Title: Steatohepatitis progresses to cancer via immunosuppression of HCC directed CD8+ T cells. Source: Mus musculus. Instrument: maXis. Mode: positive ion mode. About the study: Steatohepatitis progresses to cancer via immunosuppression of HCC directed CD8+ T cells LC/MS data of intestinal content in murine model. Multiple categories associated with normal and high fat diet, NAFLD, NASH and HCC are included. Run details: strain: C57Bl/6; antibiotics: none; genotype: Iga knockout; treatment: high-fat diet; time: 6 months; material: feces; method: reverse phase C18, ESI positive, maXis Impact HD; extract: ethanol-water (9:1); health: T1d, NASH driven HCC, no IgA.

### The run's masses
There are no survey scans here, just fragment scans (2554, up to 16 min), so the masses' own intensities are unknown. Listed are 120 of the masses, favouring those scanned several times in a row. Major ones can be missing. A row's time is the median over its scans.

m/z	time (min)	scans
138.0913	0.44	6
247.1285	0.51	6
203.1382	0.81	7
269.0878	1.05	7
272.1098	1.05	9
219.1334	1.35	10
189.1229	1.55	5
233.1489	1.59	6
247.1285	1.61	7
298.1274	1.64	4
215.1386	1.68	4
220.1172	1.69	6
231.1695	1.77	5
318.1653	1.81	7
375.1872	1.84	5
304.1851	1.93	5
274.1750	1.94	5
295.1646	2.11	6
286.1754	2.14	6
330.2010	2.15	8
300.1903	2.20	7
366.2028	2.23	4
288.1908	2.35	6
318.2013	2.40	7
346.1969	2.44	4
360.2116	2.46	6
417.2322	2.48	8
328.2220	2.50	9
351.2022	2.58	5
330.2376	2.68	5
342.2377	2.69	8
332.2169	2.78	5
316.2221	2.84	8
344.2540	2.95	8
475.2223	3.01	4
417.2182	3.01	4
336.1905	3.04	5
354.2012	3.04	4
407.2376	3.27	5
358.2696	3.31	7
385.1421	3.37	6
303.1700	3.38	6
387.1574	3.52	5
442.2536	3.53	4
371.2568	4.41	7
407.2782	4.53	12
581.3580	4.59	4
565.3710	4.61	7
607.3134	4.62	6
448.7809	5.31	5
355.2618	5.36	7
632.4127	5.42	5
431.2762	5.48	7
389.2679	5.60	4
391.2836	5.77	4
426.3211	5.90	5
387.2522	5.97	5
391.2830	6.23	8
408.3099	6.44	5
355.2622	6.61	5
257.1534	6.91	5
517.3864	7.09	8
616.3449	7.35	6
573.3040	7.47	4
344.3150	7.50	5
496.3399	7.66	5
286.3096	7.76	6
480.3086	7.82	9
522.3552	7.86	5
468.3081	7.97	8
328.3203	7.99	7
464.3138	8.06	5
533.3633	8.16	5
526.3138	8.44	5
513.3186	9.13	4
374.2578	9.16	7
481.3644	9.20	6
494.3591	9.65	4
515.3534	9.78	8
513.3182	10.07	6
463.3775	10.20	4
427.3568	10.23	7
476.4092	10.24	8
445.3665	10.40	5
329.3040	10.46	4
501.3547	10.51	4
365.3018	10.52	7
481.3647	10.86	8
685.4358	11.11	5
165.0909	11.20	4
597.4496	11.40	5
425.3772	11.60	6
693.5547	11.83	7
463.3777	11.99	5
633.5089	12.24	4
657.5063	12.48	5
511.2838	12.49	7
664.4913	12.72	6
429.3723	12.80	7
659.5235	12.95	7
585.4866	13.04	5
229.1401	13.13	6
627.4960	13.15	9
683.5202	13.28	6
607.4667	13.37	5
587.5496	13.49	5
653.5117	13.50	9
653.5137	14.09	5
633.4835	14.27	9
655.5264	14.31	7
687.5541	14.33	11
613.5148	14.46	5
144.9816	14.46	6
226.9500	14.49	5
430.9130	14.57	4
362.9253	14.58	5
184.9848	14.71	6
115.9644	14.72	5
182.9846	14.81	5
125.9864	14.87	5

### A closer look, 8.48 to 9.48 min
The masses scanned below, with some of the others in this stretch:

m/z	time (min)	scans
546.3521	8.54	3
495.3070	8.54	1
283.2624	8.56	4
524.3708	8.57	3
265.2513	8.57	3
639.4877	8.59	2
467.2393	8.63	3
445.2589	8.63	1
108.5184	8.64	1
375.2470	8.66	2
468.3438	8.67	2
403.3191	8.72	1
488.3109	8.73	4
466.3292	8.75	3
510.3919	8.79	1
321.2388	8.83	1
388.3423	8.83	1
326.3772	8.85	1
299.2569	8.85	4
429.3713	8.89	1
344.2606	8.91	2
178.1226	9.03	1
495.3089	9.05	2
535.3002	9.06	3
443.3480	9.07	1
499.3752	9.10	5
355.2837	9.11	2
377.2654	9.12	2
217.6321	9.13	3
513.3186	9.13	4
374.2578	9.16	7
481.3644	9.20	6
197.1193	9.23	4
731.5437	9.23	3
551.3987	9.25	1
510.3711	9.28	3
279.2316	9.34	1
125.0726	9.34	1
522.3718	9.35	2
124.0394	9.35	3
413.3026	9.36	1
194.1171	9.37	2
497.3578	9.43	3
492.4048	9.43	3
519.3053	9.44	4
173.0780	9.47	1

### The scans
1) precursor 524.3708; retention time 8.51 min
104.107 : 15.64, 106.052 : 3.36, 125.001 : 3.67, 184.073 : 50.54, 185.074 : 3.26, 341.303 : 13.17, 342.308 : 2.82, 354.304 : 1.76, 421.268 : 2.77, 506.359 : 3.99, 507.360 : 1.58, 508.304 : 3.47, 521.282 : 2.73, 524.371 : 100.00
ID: Level 3: LPC 18:0 | C26H54NO7P | [M+H]+. Branching and the place of the chain on the backbone are not determined.
Peak formulas, by exact mass:
- 104.107 = C5H14NO+
- 125.001 = C2H6O4P+
- 184.073 = C5H15NO4P+
- 341.303 = C21H41O3+
- 506.359 = C26H53NO6P+ loss of H2O
- 524.371 = C26H55NO7P+ (precursor)

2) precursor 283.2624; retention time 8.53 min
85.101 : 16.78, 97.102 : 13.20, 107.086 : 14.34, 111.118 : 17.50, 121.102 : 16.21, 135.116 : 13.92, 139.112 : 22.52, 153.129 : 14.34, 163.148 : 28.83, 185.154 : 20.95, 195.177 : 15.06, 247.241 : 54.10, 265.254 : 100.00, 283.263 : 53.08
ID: Composition C18H35O2+; not identified further. Confidence 1.00.
Peak formulas, by exact mass:
- 85.101 = C6H13+
- 97.102 = C7H13+
- 107.086 = C8H11+
- 121.102 = C9H13+
- 135.116 = C10H15+
- 139.112 = C9H15O+
- 185.154 = C11H21O2+ loss of C7H14
- 247.241 = C18H31+ loss of 2 H2O
- 265.254 = C18H33O+ loss of H2O
- 283.263 = C18H35O2+ (precursor)

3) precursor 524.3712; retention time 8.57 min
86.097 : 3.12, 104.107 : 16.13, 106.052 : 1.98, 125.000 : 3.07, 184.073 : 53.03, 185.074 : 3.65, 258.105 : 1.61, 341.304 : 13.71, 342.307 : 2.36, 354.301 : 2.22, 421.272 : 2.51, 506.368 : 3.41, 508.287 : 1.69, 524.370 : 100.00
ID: Level 3: LPC 18:0 | C26H54NO7P | [M+H]+. The spectrum gives chain length, not branching or attachment site.
Peak formulas, by exact mass:
- 86.097 = C5H12N+
- 104.107 = C5H14NO+
- 125.000 = C2H6O4P+
- 184.073 = C5H15NO4P+
- 341.304 = C21H41O3+
- 354.301 = C21H40NO3+
- 421.272 = C21H42O6P+
- 524.370 = C26H55NO7P+ (precursor)

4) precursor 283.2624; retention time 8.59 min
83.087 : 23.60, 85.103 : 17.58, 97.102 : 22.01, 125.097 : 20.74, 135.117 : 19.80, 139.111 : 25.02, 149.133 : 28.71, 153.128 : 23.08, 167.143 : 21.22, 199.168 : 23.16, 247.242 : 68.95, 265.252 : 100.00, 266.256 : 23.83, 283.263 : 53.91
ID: Composition C18H35O2+; not identified further. Confidence 1.00.
Peak formulas, by exact mass:
- 125.097 = C8H13O+
- 135.117 = C10H15+
- 139.111 = C9H15O+
- 149.133 = C11H17+
- 167.143 = C11H19O+
- 247.242 = C18H31+ loss of 2 H2O
- 265.252 = C18H33O+ loss of H2O
- 283.263 = C18H35O2+ (precursor)

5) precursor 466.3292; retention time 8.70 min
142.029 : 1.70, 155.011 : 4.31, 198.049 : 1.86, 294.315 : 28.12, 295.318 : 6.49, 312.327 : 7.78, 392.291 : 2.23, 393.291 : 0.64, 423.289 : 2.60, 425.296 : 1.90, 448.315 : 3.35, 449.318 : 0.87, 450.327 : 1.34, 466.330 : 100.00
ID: C23H49NO6P+; most likely C23H48NO6P as [M+H]+. No structure assigned. Confidence 0.96.
Peak formulas, by exact mass:
- 155.011 = C3H8O5P+
- 294.315 = C20H40N+
- 312.327 = C20H42NO+
- 392.291 = C20H43NO4P+ loss of C3H6O2
- 423.289 = C21H44O6P+ loss of C2H5N
- 466.330 = C23H49NO6P+ (precursor)
Chance of each structure for C23H48NO6P [M+H]+:
- CCCCCCCCC=CCCCCCCCCNCCOP(=O)(O)OCC(O)CO (in silico) (0.09)
- something else (0.91)

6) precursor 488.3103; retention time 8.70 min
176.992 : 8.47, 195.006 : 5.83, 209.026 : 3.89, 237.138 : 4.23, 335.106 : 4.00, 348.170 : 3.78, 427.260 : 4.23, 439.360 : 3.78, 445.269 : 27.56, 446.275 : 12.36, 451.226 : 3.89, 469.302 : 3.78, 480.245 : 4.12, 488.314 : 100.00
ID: Elutes with scan 5, and the two masses fit one molecule, C23H48NO6P, as [M+H]+ there and [M+Na]+ here. Likely the lipid LPE O-18:1 (C23H48NO6P, [M+Na]+). Confidence 0.72.
Peak formulas, by exact mass:
- 176.992 = C3H7NaO5P+
- 427.260 = C21H41NaO5P+ loss of C2H7NO
- 445.269 = C21H43NaO6P+ loss of C2H5N
- 488.314 = C23H48NNaO6P+ (precursor)

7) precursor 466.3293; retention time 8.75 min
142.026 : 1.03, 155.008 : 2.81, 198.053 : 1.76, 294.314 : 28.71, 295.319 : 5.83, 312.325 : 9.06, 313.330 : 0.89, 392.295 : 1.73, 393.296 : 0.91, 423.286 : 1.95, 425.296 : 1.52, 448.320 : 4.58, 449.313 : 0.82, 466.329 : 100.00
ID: Elutes with scan 6, and together they fit one molecule, C23H48NO6P, as [M+Na]+ there and [M+H]+ here. That would make the ion C23H49NO6P+.
Peak formulas, by exact mass:
- 198.053 = C5H13NO5P+
- 294.314 = C20H40N+
- 312.325 = C20H42NO+
- 392.295 = C20H43NO4P+ loss of C3H6O2
- 423.286 = C21H44O6P+ loss of C2H5N
- 448.320 = C23H47NO5P+ loss of H2O
- 466.329 = C23H49NO6P+ (precursor)
Chance of each structure for C23H48NO6P [M+H]+:
- CCCCCCCCC=CCCCCCCCCNCCOP(=O)(O)OCC(O)CO (in silico) (0.09)
- something else (0.91)

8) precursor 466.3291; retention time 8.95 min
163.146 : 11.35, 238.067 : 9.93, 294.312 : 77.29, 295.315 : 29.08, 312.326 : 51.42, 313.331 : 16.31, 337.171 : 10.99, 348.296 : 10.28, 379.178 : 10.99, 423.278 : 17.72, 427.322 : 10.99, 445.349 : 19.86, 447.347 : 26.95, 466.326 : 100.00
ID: This mass peaks at the same time as that of scan 6, and the two masses fit one molecule, C23H48NO6P, as [M+Na]+ there and [M+H]+ here. That would make the ion C23H49NO6P+.

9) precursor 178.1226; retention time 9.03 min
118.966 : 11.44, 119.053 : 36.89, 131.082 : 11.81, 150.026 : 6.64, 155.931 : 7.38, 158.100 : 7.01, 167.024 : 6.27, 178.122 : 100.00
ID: Composition C11H16NO+; not identified further. A better scan would help confirm this.

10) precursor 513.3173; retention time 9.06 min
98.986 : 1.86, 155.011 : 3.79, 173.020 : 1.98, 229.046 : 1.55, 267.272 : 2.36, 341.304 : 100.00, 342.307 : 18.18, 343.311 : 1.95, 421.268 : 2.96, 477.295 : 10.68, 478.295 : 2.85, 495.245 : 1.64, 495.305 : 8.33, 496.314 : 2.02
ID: Likely the lipid LPG 18:0 (C24H49O9P, [M+H]+). Confidence 0.76.
Peak formulas, by exact mass:
- 341.304 = C21H41O3+
- 477.295 = C24H46O7P+ loss of 2 H2O
- 495.305 = C24H48O8P+ loss of H2O

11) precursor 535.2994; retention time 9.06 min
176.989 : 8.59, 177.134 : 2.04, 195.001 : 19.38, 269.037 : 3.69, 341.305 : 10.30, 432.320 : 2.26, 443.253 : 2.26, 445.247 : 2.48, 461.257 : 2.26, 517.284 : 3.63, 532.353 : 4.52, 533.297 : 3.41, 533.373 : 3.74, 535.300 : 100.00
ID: Appears at about the same time as scan 10, and the two masses fit one molecule, C24H49O9P, as [M+H]+ there and [M+Na]+ here. So this ion is probably C24H49NaO9P+.

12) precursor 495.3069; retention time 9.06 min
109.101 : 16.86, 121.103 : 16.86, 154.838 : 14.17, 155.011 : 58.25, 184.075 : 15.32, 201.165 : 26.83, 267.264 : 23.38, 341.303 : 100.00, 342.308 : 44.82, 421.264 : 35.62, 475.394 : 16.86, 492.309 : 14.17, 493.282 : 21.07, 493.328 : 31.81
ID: Best ion formula, uncertain: C24H48O8P+. A better scan would help confirm this.

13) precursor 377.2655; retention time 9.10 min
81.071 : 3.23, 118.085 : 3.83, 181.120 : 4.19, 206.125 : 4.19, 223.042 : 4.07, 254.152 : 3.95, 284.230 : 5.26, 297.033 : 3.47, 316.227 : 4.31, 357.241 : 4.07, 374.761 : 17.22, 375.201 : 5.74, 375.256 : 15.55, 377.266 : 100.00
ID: Best ion formula, uncertain: C21H38NaO4+. A better scan would help confirm this.

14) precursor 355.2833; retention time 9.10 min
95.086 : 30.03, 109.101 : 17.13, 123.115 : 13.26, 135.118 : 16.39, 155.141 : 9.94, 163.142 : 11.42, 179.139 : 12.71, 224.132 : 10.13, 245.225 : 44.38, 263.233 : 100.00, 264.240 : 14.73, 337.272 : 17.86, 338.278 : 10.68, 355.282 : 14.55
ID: Composition C21H39O4+; not identified further. Much of the strong signal is not assigned to this ion.

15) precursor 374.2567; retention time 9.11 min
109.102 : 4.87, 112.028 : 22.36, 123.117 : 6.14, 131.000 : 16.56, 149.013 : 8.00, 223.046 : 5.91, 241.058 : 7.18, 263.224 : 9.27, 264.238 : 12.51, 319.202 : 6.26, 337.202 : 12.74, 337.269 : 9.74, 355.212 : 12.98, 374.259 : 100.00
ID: Fragments with one fitting formula: 123.117 C9H15+, 109.102 C8H13+.

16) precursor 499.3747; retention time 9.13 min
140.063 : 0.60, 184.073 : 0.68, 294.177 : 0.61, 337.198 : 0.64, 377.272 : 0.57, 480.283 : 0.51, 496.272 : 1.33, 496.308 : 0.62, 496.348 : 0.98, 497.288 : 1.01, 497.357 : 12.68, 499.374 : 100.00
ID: Best ion formula, uncertain: C30H52NaO4+. A better scan would help confirm this.

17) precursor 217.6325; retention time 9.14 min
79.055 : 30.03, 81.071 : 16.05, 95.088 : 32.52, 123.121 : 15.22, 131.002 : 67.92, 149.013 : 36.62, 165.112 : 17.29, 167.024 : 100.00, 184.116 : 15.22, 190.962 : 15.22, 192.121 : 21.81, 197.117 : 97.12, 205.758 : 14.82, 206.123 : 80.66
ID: Unassigned.

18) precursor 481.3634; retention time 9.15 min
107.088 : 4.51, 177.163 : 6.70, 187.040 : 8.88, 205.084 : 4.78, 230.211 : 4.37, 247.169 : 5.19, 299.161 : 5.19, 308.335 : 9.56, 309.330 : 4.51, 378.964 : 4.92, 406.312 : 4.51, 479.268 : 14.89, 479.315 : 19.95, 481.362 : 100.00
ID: Not annotated.

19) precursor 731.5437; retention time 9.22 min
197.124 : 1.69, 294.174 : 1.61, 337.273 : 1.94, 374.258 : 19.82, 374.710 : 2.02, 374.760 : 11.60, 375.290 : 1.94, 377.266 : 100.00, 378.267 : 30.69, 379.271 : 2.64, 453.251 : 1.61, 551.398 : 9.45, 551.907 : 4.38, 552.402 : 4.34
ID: Composition C42H76NaO8+; not identified further. Confidence 0.99.
Peak formulas, by exact mass:
- 377.266 = C21H38NaO4+

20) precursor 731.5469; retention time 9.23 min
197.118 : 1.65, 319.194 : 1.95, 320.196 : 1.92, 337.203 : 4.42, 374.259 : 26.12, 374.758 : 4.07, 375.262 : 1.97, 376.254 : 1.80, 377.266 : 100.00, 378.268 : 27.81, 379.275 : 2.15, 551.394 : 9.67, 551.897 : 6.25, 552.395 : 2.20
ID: Composition C42H76NaO8+; not identified further. Confidence 0.99.

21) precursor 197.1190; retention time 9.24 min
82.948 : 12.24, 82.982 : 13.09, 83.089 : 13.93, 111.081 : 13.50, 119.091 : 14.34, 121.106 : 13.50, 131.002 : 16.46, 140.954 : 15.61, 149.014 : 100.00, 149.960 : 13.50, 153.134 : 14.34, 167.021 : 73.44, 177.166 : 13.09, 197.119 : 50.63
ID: Fragments with one fitting formula: 111.081 C7H11O+.

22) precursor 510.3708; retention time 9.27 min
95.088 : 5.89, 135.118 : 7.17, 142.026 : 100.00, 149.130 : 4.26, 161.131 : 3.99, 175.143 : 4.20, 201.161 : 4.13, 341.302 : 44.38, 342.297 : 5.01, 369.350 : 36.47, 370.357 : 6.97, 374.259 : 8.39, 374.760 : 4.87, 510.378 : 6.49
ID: [M+H]+ of C29H52NO4P; a weak lead is CC(C)CCCC(C)C1CCC2C3CC=C4CC(OP(=O)(O)OCCN)CCC4(C)C3CCC12C or something close to it. A better scan would help confirm this. Confidence 0.69.
Peak formulas, by exact mass:
- 142.026 = C2H9NO4P+
- 369.350 = C27H45+
Chance of each structure:
- CC(C)CCCC(C)C1CCC2C3CC=C4CC(OP(=O)(O)OCCN)CCC4(C)C3CCC12C as [M+H]+ (0.19)
- CC(C)CCCC(C)C1CCC2C3CC=C4CC(OP5(=O)OCCO5)CCC4(C)C3CCC12C as [M+NH4]+ (0.04)
- something else (0.77)

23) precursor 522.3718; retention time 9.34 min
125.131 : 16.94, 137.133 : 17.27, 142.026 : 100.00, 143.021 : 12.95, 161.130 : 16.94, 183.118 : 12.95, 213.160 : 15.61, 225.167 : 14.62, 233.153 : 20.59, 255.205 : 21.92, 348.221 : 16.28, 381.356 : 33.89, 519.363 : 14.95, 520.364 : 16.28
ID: Fragments with one fitting formula: 137.133 C10H17+. Candidate ion formulas, none certain: C29H52N3O3S+ 0.08.

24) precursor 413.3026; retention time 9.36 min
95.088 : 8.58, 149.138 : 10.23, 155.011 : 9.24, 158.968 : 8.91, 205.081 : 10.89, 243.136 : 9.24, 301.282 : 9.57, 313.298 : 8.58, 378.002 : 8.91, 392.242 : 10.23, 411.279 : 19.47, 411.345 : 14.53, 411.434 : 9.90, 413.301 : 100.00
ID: Best ion formula, uncertain: C25H42NaO3+. This ion alone may not settle the call.

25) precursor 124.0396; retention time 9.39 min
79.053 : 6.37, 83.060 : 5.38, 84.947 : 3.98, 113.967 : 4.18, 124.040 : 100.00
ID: Best ion formula, uncertain: C6H6NO2+. A better scan would help confirm this.

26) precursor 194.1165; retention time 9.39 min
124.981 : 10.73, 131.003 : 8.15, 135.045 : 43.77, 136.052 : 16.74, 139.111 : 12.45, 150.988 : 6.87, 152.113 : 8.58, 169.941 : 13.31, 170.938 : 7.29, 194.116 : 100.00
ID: Best ion formula, uncertain: C11H16NO2+. Confidence 0.78.
Peak formulas, by exact mass:
- 135.045 = C8H7O2+ loss of C3H9N
- 136.052 = C8H8O2+•
- 139.111 = C9H15O+ loss of C2HNO
- 194.116 = C11H16NO2+ (precursor)

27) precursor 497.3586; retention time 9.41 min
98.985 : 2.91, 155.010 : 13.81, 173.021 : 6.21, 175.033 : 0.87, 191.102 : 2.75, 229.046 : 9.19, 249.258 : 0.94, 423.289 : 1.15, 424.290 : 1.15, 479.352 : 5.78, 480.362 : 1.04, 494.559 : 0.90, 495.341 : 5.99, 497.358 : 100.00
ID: Best ion formula, uncertain: C30H50NaO4+. This ion alone may not settle the call. Confidence 0.81.
Peak formulas, by exact mass:
- 173.021 = C8H6NaO3+
- 249.258 = C18H33+
- 423.289 = C26H40NaO3+ loss of C4H10O
- 479.352 = C30H48NaO3+ loss of H2O
- 497.358 = C30H50NaO4+ (precursor)

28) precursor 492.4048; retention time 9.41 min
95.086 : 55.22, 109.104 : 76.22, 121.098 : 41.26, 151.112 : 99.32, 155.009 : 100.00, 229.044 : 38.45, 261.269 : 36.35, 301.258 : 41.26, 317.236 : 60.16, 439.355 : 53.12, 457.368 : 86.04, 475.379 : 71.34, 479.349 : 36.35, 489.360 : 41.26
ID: Best ion formula, uncertain: C30H54NO4+. Much of the strong signal is not assigned to this ion.

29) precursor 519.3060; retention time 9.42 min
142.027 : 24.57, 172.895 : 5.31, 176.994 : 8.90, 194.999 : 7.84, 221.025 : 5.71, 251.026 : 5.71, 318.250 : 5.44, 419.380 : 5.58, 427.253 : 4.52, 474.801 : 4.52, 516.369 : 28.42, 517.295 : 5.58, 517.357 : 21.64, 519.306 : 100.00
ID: Best ion formula, uncertain: C24H49NaO8P+. This ion alone may not settle the call.

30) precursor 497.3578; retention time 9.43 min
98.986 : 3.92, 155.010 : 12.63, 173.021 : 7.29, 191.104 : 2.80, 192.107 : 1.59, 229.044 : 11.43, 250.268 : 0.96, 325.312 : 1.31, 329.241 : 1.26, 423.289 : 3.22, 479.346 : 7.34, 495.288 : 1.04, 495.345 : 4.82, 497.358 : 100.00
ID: Best ion formula, uncertain: C30H50NaO4+. This ion alone may not settle the call.

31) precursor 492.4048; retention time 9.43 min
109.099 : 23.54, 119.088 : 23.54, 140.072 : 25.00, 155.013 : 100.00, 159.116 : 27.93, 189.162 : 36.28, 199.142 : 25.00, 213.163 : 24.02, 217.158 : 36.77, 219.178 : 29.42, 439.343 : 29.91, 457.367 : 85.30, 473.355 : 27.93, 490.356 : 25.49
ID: Best ion formula, uncertain: C30H54NO4+.

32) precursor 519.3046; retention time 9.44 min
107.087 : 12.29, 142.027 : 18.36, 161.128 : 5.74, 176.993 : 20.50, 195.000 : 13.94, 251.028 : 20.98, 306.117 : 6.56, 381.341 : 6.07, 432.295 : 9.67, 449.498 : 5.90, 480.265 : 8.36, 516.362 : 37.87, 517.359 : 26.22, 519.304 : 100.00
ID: Best ion formula, uncertain: C24H49NaO8P+. This ion alone may not settle the call.

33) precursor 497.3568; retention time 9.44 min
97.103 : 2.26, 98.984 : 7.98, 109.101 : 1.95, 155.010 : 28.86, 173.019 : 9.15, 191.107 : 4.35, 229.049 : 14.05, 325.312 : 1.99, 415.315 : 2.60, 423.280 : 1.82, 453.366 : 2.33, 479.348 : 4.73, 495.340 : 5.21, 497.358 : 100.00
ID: Best ion formula, uncertain: C30H50NaO4+. This ion alone may not settle the call. Confidence 0.68.
Peak formulas, by exact mass:
- 109.101 = C8H13+
- 191.107 = C12H15O2+
- 325.312 = C21H41O2+
- 479.348 = C30H48NaO3+ loss of H2O
- 497.358 = C30H50NaO4+ (precursor)

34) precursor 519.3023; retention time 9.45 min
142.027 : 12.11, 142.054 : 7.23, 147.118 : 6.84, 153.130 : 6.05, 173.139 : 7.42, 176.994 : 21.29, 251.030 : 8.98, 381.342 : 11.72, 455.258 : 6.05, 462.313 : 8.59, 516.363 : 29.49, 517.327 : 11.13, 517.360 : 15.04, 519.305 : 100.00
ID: Best ion formula, uncertain: C24H49NaO8P+. This ion alone may not settle the call.

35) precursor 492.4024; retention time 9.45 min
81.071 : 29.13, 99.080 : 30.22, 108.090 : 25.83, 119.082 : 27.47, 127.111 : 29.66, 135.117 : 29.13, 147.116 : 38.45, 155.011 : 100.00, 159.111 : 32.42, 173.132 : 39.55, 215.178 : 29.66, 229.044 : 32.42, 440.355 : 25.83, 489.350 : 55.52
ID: Best ion formula, uncertain: C30H54NO4+.

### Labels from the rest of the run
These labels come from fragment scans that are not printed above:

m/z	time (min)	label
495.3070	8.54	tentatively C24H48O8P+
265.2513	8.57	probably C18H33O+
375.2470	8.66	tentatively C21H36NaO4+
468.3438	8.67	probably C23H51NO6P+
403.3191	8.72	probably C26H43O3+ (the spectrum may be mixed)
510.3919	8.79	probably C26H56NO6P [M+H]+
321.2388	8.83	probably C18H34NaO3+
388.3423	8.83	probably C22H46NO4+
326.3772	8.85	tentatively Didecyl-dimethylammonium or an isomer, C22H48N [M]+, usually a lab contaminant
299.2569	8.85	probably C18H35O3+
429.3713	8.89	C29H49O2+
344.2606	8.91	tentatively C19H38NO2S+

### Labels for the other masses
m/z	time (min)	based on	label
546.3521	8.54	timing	probably [M+Na]+ of the molecule that gives 524.3708 (LPC 18:0)
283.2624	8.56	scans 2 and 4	C18H35O2+
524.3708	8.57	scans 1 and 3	LPC 18:0, C26H54NO7P [M+H]+
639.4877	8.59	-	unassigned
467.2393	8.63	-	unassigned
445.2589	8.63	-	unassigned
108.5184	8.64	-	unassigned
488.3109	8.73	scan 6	likely LPE O-18:1, C23H48NO6P [M+Na]+
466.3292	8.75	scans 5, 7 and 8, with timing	probably [M+H]+ of the molecule that gives 488.3109 (likely LPE O-18:1)
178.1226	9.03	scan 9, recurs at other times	probably C11H16NO+ (perhaps background, or a peak's tail)
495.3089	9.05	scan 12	tentatively C24H48O8P+
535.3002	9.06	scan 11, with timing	probably [M+Na]+ of the molecule that gives 513.3186 (likely LPG 18:0)
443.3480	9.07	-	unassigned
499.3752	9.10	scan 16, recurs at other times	tentatively C30H52NaO4+ (perhaps background, or a peak's tail)
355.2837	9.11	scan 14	probably C21H39O4+ (the spectrum may be mixed)
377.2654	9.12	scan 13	tentatively C21H38NaO4+
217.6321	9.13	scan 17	unassigned
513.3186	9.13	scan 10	likely LPG 18:0, C24H49O9P [M+H]+
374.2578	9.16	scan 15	unassigned
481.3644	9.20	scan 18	unassigned
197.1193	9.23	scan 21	unassigned
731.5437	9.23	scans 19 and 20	C42H76NaO8+
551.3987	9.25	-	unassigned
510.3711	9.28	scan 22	tentatively CC(C)CCCC(C)C1CCC2C3CC=C4CC(OP(=O)(O)OCCN)CCC4(C)C3CCC12C or an isomer, C29H52NO4P [M+H]+
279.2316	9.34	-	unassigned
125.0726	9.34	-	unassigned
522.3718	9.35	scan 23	unassigned
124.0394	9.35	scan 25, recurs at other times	tentatively C6H6NO2+ (perhaps background, or a peak's tail)
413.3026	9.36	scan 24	tentatively C25H42NaO3+
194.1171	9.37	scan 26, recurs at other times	tentatively C11H16NO2+ (perhaps background, or a peak's tail)
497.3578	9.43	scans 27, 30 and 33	tentatively C30H50NaO4+
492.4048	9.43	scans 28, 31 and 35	tentatively C30H54NO4+ (the spectrum may be mixed)
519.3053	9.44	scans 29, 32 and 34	tentatively C24H49NaO8P+
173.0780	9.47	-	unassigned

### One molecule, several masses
- At 8.57 min, 2 masses probably come from one molecule, LPC 18:0 (C26H54NO7P): 524.3708 [M+H]+ and 546.3521 [M+Na]+.
- At 8.73 min, 2 masses probably come from one molecule, likely LPE O-18:1 (C23H48NO6P): 488.3109 [M+Na]+ and 466.3292 [M+H]+.
- At 9.13 min, 2 masses probably come from one molecule, likely LPG 18:0 (C24H49O9P): 513.3186 [M+H]+ and 535.3002 [M+Na]+.